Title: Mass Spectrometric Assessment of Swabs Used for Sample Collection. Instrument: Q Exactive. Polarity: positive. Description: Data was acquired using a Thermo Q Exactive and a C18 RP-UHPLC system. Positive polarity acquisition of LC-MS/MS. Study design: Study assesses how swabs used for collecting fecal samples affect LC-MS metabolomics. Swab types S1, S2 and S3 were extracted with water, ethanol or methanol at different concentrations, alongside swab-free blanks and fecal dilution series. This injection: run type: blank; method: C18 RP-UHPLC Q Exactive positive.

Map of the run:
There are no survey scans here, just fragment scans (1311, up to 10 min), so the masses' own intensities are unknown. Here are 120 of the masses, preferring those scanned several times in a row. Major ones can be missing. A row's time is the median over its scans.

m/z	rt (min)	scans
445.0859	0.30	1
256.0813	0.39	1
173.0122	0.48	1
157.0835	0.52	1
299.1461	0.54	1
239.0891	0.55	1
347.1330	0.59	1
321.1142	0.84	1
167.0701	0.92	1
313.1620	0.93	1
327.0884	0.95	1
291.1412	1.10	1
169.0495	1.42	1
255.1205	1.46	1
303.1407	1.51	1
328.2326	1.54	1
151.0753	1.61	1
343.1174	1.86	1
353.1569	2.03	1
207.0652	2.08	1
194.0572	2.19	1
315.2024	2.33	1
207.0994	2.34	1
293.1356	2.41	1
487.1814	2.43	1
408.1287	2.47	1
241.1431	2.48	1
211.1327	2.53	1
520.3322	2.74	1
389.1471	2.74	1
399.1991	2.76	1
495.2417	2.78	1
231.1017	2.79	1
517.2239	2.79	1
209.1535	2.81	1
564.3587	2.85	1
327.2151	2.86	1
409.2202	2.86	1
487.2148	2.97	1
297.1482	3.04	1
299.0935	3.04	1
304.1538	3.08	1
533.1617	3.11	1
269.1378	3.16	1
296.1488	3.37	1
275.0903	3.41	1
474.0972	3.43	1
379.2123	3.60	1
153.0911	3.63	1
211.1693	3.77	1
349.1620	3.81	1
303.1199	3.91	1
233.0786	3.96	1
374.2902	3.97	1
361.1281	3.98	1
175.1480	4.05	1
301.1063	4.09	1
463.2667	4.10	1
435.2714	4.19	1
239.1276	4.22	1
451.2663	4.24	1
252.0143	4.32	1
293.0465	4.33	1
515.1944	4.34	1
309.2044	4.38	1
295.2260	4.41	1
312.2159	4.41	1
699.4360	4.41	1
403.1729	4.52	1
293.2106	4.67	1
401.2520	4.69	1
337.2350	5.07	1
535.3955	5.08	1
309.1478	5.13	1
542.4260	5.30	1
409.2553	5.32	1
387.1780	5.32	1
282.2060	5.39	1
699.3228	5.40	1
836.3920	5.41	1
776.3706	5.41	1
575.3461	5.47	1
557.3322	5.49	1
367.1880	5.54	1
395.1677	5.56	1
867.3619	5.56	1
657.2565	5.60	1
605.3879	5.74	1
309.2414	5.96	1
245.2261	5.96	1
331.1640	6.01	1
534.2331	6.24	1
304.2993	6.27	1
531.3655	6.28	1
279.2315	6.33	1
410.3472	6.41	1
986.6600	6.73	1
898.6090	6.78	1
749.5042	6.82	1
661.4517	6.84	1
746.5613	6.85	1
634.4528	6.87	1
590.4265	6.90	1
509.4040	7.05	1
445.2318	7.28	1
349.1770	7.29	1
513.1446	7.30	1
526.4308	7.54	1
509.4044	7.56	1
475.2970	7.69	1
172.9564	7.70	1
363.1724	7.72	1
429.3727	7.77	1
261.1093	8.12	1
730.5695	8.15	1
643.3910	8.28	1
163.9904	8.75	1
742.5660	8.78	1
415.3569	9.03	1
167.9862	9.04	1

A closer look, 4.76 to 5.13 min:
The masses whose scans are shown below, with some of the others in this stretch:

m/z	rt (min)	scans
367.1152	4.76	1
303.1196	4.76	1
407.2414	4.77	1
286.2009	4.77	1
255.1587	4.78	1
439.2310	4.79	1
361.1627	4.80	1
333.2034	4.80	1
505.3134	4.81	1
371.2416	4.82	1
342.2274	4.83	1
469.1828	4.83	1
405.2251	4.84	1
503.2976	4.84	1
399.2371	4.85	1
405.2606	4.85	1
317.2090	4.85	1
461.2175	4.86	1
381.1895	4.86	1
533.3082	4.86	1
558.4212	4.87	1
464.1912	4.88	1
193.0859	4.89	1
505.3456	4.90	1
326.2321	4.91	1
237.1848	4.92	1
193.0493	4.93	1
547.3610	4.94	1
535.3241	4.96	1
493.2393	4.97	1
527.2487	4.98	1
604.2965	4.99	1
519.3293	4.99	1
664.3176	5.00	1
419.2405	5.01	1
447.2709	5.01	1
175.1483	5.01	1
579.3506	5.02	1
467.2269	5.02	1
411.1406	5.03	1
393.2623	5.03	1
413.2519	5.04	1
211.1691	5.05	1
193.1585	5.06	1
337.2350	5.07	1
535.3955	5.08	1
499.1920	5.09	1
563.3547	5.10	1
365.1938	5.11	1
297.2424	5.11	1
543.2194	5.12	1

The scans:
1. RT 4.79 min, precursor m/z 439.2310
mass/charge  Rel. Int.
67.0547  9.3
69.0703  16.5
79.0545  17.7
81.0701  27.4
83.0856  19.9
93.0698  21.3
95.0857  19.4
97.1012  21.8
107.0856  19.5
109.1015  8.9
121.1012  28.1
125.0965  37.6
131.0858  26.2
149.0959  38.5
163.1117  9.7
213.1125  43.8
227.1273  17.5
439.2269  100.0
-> Fragments with one fitting formula: 163.1117 C11H15O+, 149.0959 C10H13O+, 131.0858 C10H11+, 125.0965 C8H13O+, 121.1012 C9H13+, 109.1015 C8H13+, 107.0856 C8H11+, 97.1012 C7H13+, 95.0857 C7H11+, 93.0698 C7H9+, 83.0856 C6H11+, 81.0701 C6H9+, 79.0545 C6H7+, 69.0703 C5H9+, 67.0547 C5H7+. Candidate ion formulas, none certain: C23H35O8+ 0.46.

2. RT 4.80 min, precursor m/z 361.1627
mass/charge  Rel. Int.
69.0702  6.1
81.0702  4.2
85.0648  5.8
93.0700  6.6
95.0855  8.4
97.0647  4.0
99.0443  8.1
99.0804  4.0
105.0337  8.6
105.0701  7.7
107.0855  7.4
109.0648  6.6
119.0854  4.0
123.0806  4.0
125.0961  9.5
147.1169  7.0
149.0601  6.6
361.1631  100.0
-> Ion formula probably C18H26NaO6+. This ion alone may not settle the call.
Peak formulas, by exact mass: m/z 361.1631 precursor; m/z 149.0601 C9H9O2+; m/z 147.1169 C11H15+; m/z 125.0961 C8H13O+; m/z 123.0806 C8H11O+; m/z 119.0854 C9H11+; m/z 109.0648 C7H9O+; m/z 107.0855 C8H11+; m/z 105.0701 C8H9+; m/z 105.0337 C7H5O+; m/z 99.0804 C6H11O+; m/z 99.0443 C5H7O2+; m/z 97.0647 C6H9O+; m/z 95.0855 C7H11+; m/z 93.0700 C7H9+; m/z 85.0648 C5H9O+; m/z 81.0702 C6H9+; m/z 69.0702 C5H9+

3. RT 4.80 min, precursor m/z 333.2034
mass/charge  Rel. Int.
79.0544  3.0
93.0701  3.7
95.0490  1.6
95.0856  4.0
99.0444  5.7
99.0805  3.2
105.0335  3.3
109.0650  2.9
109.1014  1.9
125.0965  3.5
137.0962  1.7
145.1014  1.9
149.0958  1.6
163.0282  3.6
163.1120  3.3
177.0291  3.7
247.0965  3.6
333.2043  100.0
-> Ion formula probably C18H30NaO4+.
Peak formulas, by exact mass: m/z 333.2043 precursor; m/z 163.1120 C11H15O+; m/z 149.0958 C10H13O+; m/z 145.1014 C11H13+; m/z 137.0962 C9H13O+; m/z 125.0965 C8H13O+; m/z 109.1014 C8H13+; m/z 109.0650 C7H9O+; m/z 105.0335 C7H5O+; m/z 99.0805 C6H11O+; m/z 99.0444 C5H7O2+; m/z 95.0856 C7H11+; m/z 95.0490 C6H7O+; m/z 93.0701 C7H9+; m/z 79.0544 C6H7+

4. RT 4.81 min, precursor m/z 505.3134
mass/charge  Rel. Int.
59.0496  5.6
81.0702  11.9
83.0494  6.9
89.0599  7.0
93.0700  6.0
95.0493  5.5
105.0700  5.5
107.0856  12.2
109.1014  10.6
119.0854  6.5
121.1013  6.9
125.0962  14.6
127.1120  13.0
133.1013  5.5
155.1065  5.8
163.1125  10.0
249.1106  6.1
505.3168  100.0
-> Fragments with one fitting formula: 163.1125 C11H15O+, 155.1065 C9H15O2+, 133.1013 C10H13+, 127.1120 C8H15O+, 125.0962 C8H13O+, 121.1013 C9H13+, 119.0854 C9H11+, 109.1014 C8H13+, 107.0856 C8H11+, 105.0700 C8H9+, 95.0493 C6H7O+, 93.0700 C7H9+, 89.0599 C4H9O2+, 83.0494 C5H7O+, 81.0702 C6H9+, 59.0496 C3H7O+. Possible markers: 89.0599 (polyethylene glycol unit). Candidate ion formulas, none certain: C27H46NaO7+ 0.30; C29H45O7+ 0.11.

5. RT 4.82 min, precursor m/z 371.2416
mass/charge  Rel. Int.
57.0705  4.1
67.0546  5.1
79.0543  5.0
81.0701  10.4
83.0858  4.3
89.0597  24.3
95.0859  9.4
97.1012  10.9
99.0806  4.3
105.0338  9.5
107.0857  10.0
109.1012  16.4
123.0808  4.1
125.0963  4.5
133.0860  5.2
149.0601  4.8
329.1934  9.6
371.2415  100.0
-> Ion formula probably C20H35O6+. A better scan would help confirm this.
Peak formulas, by exact mass: m/z 371.2415 precursor; m/z 149.0601 C9H9O2+; m/z 133.0860 C6H13O3+; m/z 125.0963 C8H13O+; m/z 123.0808 C8H11O+; m/z 109.1012 C8H13+; m/z 107.0857 C8H11+; m/z 105.0338 C7H5O+; m/z 99.0806 C6H11O+; m/z 97.1012 C7H13+; m/z 95.0859 C7H11+; m/z 89.0597 C4H9O2+; m/z 83.0858 C6H11+; m/z 81.0701 C6H9+; m/z 79.0543 C6H7+; m/z 67.0546 C5H7+; m/z 57.0705 C4H9+

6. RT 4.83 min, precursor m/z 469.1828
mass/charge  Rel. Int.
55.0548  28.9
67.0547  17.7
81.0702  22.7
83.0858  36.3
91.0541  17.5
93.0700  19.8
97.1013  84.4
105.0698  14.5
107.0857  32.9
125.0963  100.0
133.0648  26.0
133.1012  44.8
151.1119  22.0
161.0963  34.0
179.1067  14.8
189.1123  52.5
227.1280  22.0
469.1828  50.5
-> Ion formula probably C24H30NaO8+. A better scan would help confirm this.
Peak formulas, by exact mass: m/z 469.1828 precursor; m/z 227.1280 C12H19O4+; m/z 189.1123 C9H17O4+; m/z 179.1067 C11H15O2+; m/z 161.0963 C11H13O+; m/z 151.1119 C10H15O+; m/z 133.1012 C10H13+; m/z 133.0648 C9H9O+; m/z 125.0963 C8H13O+; m/z 107.0857 C8H11+; m/z 105.0698 C8H9+; m/z 97.1013 C7H13+; m/z 93.0700 C7H9+; m/z 91.0541 C7H7+; m/z 83.0858 C6H11+; m/z 81.0702 C6H9+; m/z 67.0547 C5H7+; m/z 55.0548 C4H7+

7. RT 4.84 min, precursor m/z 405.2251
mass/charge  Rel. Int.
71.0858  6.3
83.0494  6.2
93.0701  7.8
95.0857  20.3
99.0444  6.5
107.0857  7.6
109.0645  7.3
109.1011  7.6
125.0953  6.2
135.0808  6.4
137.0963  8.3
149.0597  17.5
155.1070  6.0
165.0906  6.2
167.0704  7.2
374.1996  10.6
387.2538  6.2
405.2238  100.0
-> Ion formula probably C21H34NaO6+. A better scan would help confirm this.
Peak formulas, by exact mass: m/z 405.2238 precursor; m/z 167.0704 C9H11O3+; m/z 165.0906 C10H13O2+; m/z 155.1070 C9H15O2+; m/z 149.0597 C9H9O2+; m/z 137.0963 C9H13O+; m/z 135.0808 C9H11O+; m/z 125.0953 C8H13O+; m/z 109.1011 C8H13+; m/z 109.0645 C7H9O+; m/z 107.0857 C8H11+; m/z 99.0444 C5H7O2+; m/z 95.0857 C7H11+; m/z 93.0701 C7H9+; m/z 83.0494 C5H7O+; m/z 71.0858 C5H11+

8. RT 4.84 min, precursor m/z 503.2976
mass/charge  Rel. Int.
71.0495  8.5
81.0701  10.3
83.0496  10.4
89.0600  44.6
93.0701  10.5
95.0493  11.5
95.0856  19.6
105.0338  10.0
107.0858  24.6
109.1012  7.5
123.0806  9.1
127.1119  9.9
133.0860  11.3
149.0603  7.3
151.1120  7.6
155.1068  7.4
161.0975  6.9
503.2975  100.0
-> Fragments with one fitting formula: 155.1068 C9H15O2+, 151.1120 C10H15O+, 133.0860 C6H13O3+, 127.1119 C8H15O+, 123.0806 C8H11O+, 109.1012 C8H13+, 107.0858 C8H11+, 95.0856 C7H11+, 95.0493 C6H7O+, 93.0701 C7H9+, 89.0600 C4H9O2+, 83.0496 C5H7O+, 81.0701 C6H9+, 71.0495 C4H7O+. Possible markers: 133.0860 (polyethylene glycol unit), 89.0600 (polyethylene glycol unit). Candidate ion formulas, none certain: C29H43O7+ 0.14; C27H44NaO7+ 0.13.

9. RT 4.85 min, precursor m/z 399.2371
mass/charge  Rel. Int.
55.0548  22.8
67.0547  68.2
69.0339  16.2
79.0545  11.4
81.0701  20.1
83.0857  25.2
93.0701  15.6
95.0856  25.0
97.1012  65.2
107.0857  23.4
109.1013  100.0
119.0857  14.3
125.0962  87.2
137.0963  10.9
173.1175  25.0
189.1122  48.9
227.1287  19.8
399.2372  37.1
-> Likely formula C21H34O7 ([M+H]+, ion C21H35O7+).
Peak formulas, by exact mass: m/z 399.2372 precursor; m/z 227.1287 C12H19O4+; m/z 189.1122 C9H17O4+; m/z 173.1175 C9H17O3+; m/z 137.0963 C9H13O+; m/z 125.0962 C8H13O+; m/z 119.0857 C9H11+; m/z 109.1013 C8H13+; m/z 107.0857 C8H11+; m/z 97.1012 C7H13+; m/z 95.0856 C7H11+; m/z 93.0701 C7H9+; m/z 83.0857 C6H11+; m/z 81.0701 C6H9+; m/z 79.0545 C6H7+; m/z 69.0339 C4H5O+; m/z 67.0547 C5H7+; m/z 55.0548 C4H7+

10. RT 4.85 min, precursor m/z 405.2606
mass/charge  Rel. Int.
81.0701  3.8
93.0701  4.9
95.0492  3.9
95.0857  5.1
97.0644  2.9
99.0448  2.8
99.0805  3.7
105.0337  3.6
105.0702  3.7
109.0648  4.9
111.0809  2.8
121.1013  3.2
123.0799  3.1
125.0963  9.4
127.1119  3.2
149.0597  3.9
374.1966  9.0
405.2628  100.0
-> Ion formula probably C22H38NaO5+. A better scan would help confirm this.
Peak formulas, by exact mass: m/z 405.2628 precursor; m/z 149.0597 C9H9O2+; m/z 127.1119 C8H15O+; m/z 125.0963 C8H13O+; m/z 123.0799 C8H11O+; m/z 121.1013 C9H13+; m/z 111.0809 C7H11O+; m/z 109.0648 C7H9O+; m/z 105.0702 C8H9+; m/z 105.0337 C7H5O+; m/z 99.0805 C6H11O+; m/z 99.0448 C5H7O2+; m/z 97.0644 C6H9O+; m/z 95.0857 C7H11+; m/z 95.0492 C6H7O+; m/z 93.0701 C7H9+; m/z 81.0701 C6H9+

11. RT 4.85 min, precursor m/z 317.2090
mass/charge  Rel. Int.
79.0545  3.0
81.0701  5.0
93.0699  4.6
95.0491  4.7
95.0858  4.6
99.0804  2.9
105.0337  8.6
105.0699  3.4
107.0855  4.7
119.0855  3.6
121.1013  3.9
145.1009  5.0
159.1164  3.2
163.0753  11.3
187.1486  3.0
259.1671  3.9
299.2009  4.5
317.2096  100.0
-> Ion formula probably C18H30NaO3+. This ion alone may not settle the call.
Peak formulas, by exact mass: m/z 317.2096 precursor; m/z 259.1671 C15H24NaO2+ (loss of C3H6O); m/z 187.1486 C14H19+; m/z 163.0753 C10H11O2+; m/z 159.1164 C12H15+; m/z 145.1009 C11H13+; m/z 121.1013 C9H13+; m/z 119.0855 C9H11+; m/z 107.0855 C8H11+; m/z 105.0699 C8H9+; m/z 105.0337 C7H5O+; m/z 99.0804 C6H11O+; m/z 95.0858 C7H11+; m/z 95.0491 C6H7O+; m/z 93.0699 C7H9+; m/z 81.0701 C6H9+; m/z 79.0545 C6H7+

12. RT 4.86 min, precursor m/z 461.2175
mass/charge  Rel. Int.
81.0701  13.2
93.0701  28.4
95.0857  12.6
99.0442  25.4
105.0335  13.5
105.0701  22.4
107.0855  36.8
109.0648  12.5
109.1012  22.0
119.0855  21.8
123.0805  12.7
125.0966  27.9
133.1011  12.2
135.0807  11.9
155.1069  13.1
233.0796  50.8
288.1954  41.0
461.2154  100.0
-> Candidate ion formulas, none certain: C26H29N4O4+ 0.60. If right, neutral C26H28N4O4, [M+H]+. If C26H29N4O4+: peaks explained: 155.1069 C9H15O2+, 135.0807 C9H11O+, 133.1011 C10H13+, 125.0966 C8H13O+, 123.0805 C8H11O+, 119.0855 C9H11+, 109.1012 C8H13+, 109.0648 C7H9O+, 107.0855 C8H11+, 105.0701 C8H9+, 105.0335 C7H5O+, 99.0442 C5H7O2+, 95.0857 C7H11+, 93.0701 C7H9+, 81.0701 C6H9+.

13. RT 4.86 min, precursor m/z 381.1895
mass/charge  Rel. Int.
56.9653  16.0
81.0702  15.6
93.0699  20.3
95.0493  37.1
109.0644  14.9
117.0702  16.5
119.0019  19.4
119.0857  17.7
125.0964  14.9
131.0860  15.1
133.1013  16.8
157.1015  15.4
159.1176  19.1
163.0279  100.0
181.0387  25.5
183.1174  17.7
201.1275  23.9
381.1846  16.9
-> Likely formula C20H28O7 ([M+H]+, ion C20H29O7+).
Peak formulas, by exact mass: m/z 201.1275 C14H17O+; m/z 183.1174 C14H15+; m/z 159.1176 C12H15+; m/z 157.1015 C12H13+; m/z 133.1013 C10H13+; m/z 131.0860 C10H11+; m/z 125.0964 C8H13O+; m/z 119.0857 C9H11+; m/z 117.0702 C9H9+; m/z 109.0644 C7H9O+; m/z 95.0493 C6H7O+; m/z 93.0699 C7H9+; m/z 81.0702 C6H9+

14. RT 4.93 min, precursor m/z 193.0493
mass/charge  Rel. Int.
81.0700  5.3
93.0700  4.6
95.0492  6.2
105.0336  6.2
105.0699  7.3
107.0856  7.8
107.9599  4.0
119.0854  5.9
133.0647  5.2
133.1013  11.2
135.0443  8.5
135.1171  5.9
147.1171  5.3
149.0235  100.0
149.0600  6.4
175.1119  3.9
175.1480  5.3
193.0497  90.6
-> The ion is C10H9O4+.
Chance of each structure for C10H8O4 [M+H]+: 3,4-dihydro-2,5-benzodioxocine-1,6-dione, O=C1OCCOC(=O)c2ccccc21 (0.07); 3,6-dioxabicyclo[6.2.2]dodeca-1(10),8,11-triene-2,7-dione, O=C1OCCOC(=O)c2ccc1cc2 (0.03); something else (0.90)
Peak formulas, by exact mass: m/z 193.0497 precursor; m/z 149.0600 C9H9O2+ (loss of CO2); m/z 149.0235 C8H5O3+ (loss of C2H4O); m/z 135.0443 C8H7O2+ (loss of C2H2O2); m/z 105.0699 C8H9+ (loss of C2O4); m/z 105.0336 C7H5O+ (loss of C3H4O3); m/z 95.0492 C6H7O+ (loss of C4H2O3); m/z 93.0700 C7H9+ (loss of C3O4)

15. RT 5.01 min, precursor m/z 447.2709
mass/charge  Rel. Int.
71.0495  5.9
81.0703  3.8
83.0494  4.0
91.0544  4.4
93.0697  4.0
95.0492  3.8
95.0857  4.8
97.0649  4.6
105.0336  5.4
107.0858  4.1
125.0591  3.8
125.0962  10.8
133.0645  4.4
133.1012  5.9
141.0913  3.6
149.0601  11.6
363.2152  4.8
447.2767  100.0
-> Fragments with one fitting formula: 141.0913 C8H13O2+, 133.1012 C10H13+, 125.0962 C8H13O+, 107.0858 C8H11+, 97.0649 C6H9O+, 95.0857 C7H11+, 95.0492 C6H7O+, 93.0697 C7H9+, 91.0544 C7H7+, 83.0494 C5H7O+, 81.0703 C6H9+, 71.0495 C4H7O+. Possible markers: 91.0544 (benzyl or tropylium). Candidate ion formulas, none certain: C24H40NaO6+ 0.20.

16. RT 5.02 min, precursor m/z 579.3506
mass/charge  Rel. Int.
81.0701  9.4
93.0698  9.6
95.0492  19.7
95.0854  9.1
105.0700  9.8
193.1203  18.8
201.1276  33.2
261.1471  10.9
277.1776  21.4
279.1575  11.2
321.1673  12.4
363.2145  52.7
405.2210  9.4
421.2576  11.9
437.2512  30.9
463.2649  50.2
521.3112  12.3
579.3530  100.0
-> Fragments with one fitting formula: 105.0700 C8H9+, 95.0854 C7H11+, 95.0492 C6H7O+, 93.0698 C7H9+, 81.0701 C6H9+.

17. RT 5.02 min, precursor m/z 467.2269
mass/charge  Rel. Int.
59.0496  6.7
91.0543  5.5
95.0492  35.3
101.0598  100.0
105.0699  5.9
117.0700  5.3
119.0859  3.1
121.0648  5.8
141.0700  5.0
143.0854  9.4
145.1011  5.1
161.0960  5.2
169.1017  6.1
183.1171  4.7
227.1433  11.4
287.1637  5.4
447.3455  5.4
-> Likely formula C24H34O9 ([M+H]+, ion C24H35O9+).
Peak formulas, by exact mass: m/z 287.1637 C18H23O3+; m/z 227.1433 C16H19O+; m/z 183.1171 C14H15+; m/z 169.1017 C13H13+; m/z 161.0960 C11H13O+; m/z 145.1011 C11H13+; m/z 143.0854 C11H11+; m/z 141.0700 C11H9+; m/z 121.0648 C8H9O+; m/z 117.0700 C9H9+; m/z 105.0699 C8H9+; m/z 101.0598 C5H9O2+; m/z 95.0492 C6H7O+; m/z 91.0543 C7H7+; m/z 59.0496 C3H7O+

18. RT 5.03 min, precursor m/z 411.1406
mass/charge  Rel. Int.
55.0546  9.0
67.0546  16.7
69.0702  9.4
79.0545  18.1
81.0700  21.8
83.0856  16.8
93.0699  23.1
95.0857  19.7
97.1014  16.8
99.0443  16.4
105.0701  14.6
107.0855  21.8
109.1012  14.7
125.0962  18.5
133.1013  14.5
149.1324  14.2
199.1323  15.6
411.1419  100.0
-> Candidate ion formulas, none certain: C16H28O10P+ 0.52; C21H24NaO7+ 0.25; C18H23N2O9+ 0.09. If right, neutral C16H27O10P, [M+H]+. If C16H28O10P+: fragments: 199.1323 C11H19O3+, 149.1324 C11H17+, 133.1013 C10H13+, 125.0962 C8H13O+, 109.1012 C8H13+, 107.0855 C8H11+, 105.0701 C8H9+, 99.0443 C5H7O2+, 97.1014 C7H13+, 95.0857 C7H11+, 93.0699 C7H9+, 83.0856 C6H11+, 81.0700 C6H9+, 79.0545 C6H7+, 69.0702 C5H9+, 67.0546 C5H7+, 55.0546 C4H7+.

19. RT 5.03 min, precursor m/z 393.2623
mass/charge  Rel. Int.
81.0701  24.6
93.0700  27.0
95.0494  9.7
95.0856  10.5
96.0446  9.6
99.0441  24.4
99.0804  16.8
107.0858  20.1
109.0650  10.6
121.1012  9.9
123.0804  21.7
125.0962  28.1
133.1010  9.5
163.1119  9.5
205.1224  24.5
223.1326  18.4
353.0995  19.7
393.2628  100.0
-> The ion is C23H37O5+. A better scan would help confirm this.
Peak formulas, by exact mass: m/z 393.2628 precursor; m/z 223.1326 C13H19O3+; m/z 205.1224 C13H17O2+; m/z 163.1119 C11H15O+; m/z 133.1010 C10H13+; m/z 125.0962 C8H13O+; m/z 123.0804 C8H11O+; m/z 121.1012 C9H13+; m/z 109.0650 C7H9O+; m/z 107.0858 C8H11+; m/z 99.0804 C6H11O+; m/z 99.0441 C5H7O2+; m/z 95.0856 C7H11+; m/z 95.0494 C6H7O+; m/z 93.0700 C7H9+; m/z 81.0701 C6H9+

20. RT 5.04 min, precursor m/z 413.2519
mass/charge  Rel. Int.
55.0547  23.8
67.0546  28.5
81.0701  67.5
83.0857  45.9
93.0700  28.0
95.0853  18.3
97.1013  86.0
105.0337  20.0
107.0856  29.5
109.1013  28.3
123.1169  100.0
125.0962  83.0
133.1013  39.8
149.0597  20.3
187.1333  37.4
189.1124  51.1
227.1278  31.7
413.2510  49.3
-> Ion formula probably C22H37O7+.
Peak formulas, by exact mass: m/z 413.2510 precursor; m/z 227.1278 C12H19O4+; m/z 189.1124 C9H17O4+; m/z 187.1333 C10H19O3+; m/z 149.0597 C9H9O2+; m/z 133.1013 C10H13+; m/z 125.0962 C8H13O+; m/z 123.1169 C9H15+; m/z 109.1013 C8H13+; m/z 107.0856 C8H11+; m/z 105.0337 C7H5O+; m/z 97.1013 C7H13+; m/z 95.0853 C7H11+; m/z 93.0700 C7H9+; m/z 83.0857 C6H11+; m/z 81.0701 C6H9+; m/z 67.0546 C5H7+; m/z 55.0547 C4H7+

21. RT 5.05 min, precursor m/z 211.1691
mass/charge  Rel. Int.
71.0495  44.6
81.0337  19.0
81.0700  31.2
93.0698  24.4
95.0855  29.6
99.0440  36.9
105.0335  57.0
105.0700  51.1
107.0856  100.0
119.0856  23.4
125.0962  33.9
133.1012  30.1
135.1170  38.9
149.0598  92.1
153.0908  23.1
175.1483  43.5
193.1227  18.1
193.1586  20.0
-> Likely formula C13H22O2 ([M+H]+, ion C13H23O2+).
Peak formulas, by exact mass: m/z 193.1586 C13H21O+ (loss of H2O); m/z 175.1483 C13H19+ (loss of 2 H2O); m/z 153.0908 C9H13O2+ (loss of C4H10); m/z 135.1170 C10H15+ (loss of C3H8O2); m/z 133.1012 C10H13+; m/z 125.0962 C8H13O+ (loss of C5H10O); m/z 107.0856 C8H11+; m/z 105.0700 C8H9+; m/z 99.0440 C5H7O2+; m/z 95.0855 C7H11+; m/z 93.0698 C7H9+; m/z 81.0700 C6H9+; m/z 81.0337 C5H5O+; m/z 71.0495 C4H7O+

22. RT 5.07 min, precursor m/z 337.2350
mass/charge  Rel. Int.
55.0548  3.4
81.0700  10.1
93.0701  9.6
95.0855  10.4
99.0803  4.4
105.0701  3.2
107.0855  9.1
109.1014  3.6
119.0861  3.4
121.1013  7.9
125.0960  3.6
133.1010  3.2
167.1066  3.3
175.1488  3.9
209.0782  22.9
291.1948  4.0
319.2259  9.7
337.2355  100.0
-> Precursor loses H2O to 319.2259, C2H6O to 291.1948. Fragments with one fitting formula: 133.1010 C10H13+, 125.0960 C8H13O+, 121.1013 C9H13+, 119.0861 C9H11+, 109.1014 C8H13+, 107.0855 C8H11+, 105.0701 C8H9+, 99.0803 C6H11O+, 95.0855 C7H11+, 93.0701 C7H9+, 81.0700 C6H9+, 55.0548 C4H7+. Candidate ion formulas, none certain: C18H34NaO4+ 0.24.

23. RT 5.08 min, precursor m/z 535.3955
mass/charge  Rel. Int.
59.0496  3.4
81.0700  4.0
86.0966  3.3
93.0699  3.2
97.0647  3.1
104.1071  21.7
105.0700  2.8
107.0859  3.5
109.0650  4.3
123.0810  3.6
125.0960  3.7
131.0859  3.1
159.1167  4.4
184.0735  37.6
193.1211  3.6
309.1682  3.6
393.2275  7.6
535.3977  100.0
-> Fragments with one fitting formula: 159.1167 C12H15+, 131.0859 C10H11+, 125.0960 C8H13O+, 123.0810 C8H11O+, 109.0650 C7H9O+, 107.0859 C8H11+, 105.0700 C8H9+, 104.1071 C5H14NO+, 97.0647 C6H9O+, 93.0699 C7H9+, 86.0966 C5H12N+, 81.0700 C6H9+, 59.0496 C3H7O+. Possible markers: 104.1071 (choline).

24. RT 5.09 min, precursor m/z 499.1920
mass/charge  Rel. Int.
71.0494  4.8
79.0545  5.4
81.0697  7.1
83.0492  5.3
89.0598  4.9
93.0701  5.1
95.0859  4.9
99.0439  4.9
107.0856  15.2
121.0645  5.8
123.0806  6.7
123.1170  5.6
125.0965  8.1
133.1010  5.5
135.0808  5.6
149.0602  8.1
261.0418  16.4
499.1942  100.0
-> Candidate ion formulas, none certain: C22H31N2O11+ 0.62. If right, neutral C22H30N2O11, [M+H]+. If C22H31N2O11+: assigned product ions: 149.0602 C9H9O2+, 135.0808 C9H11O+, 133.1010 C10H13+, 125.0965 C8H13O+, 123.1170 C9H15+, 123.0806 C8H11O+, 121.0645 C8H9O+, 107.0856 C8H11+, 99.0439 C5H7O2+, 95.0859 C7H11+, 93.0701 C7H9+, 89.0598 C4H9O2+, 83.0492 C5H7O+, 81.0697 C6H9+, 79.0545 C6H7+, 71.0494 C4H7O+.

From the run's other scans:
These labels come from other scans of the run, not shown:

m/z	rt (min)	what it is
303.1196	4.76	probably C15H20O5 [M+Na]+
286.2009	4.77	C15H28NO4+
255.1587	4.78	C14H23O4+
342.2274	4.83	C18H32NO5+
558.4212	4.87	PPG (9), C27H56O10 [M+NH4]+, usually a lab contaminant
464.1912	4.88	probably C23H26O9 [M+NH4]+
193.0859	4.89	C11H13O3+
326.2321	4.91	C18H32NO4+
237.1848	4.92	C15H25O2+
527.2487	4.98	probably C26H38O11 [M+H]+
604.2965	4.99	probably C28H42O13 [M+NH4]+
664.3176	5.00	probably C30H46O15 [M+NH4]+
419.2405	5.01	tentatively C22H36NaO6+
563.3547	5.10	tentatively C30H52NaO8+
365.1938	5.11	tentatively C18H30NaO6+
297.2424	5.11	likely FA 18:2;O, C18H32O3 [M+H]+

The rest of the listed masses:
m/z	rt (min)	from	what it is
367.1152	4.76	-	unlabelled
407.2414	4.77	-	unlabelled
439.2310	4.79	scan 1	unlabelled
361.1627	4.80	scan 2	tentatively C18H26NaO6+
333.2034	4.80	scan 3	tentatively C18H30NaO4+
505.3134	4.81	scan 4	unlabelled
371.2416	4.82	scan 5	tentatively C20H35O6+
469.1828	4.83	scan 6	tentatively C24H30NaO8+
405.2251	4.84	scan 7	tentatively C21H34NaO6+
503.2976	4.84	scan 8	unlabelled
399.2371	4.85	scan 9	probably C21H34O7 [M+H]+
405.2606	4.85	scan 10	tentatively C22H38NaO5+
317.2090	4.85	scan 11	tentatively C18H30NaO3+
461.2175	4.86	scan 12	unlabelled
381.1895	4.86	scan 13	probably C20H28O7 [M+H]+
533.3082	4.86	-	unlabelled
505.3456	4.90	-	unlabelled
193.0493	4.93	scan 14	C10H9O4+
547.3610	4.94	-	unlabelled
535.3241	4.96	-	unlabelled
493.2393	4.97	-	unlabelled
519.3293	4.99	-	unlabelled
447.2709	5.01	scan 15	unlabelled
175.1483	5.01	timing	probably [M+H-2H2O]+ of the molecule that gives 211.1691 (C13H22O2)
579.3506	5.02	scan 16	unlabelled
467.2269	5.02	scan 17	probably C24H34O9 [M+H]+
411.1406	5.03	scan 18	unlabelled
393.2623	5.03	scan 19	probably C23H37O5+
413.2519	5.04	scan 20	tentatively C22H37O7+
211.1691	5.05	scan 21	probably C13H22O2 [M+H]+
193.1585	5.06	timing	probably [M+H-H2O]+ of the molecule that gives 211.1691 (C13H22O2)
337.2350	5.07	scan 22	unlabelled
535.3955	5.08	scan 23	unlabelled
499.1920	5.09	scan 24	unlabelled
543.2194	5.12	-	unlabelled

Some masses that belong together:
- At 5.05 min, 3 masses probably come from one molecule, C13H22O2: 211.1691 [M+H]+, 193.1585 [M+H-H2O]+ and 175.1483 [M+H-2H2O]+.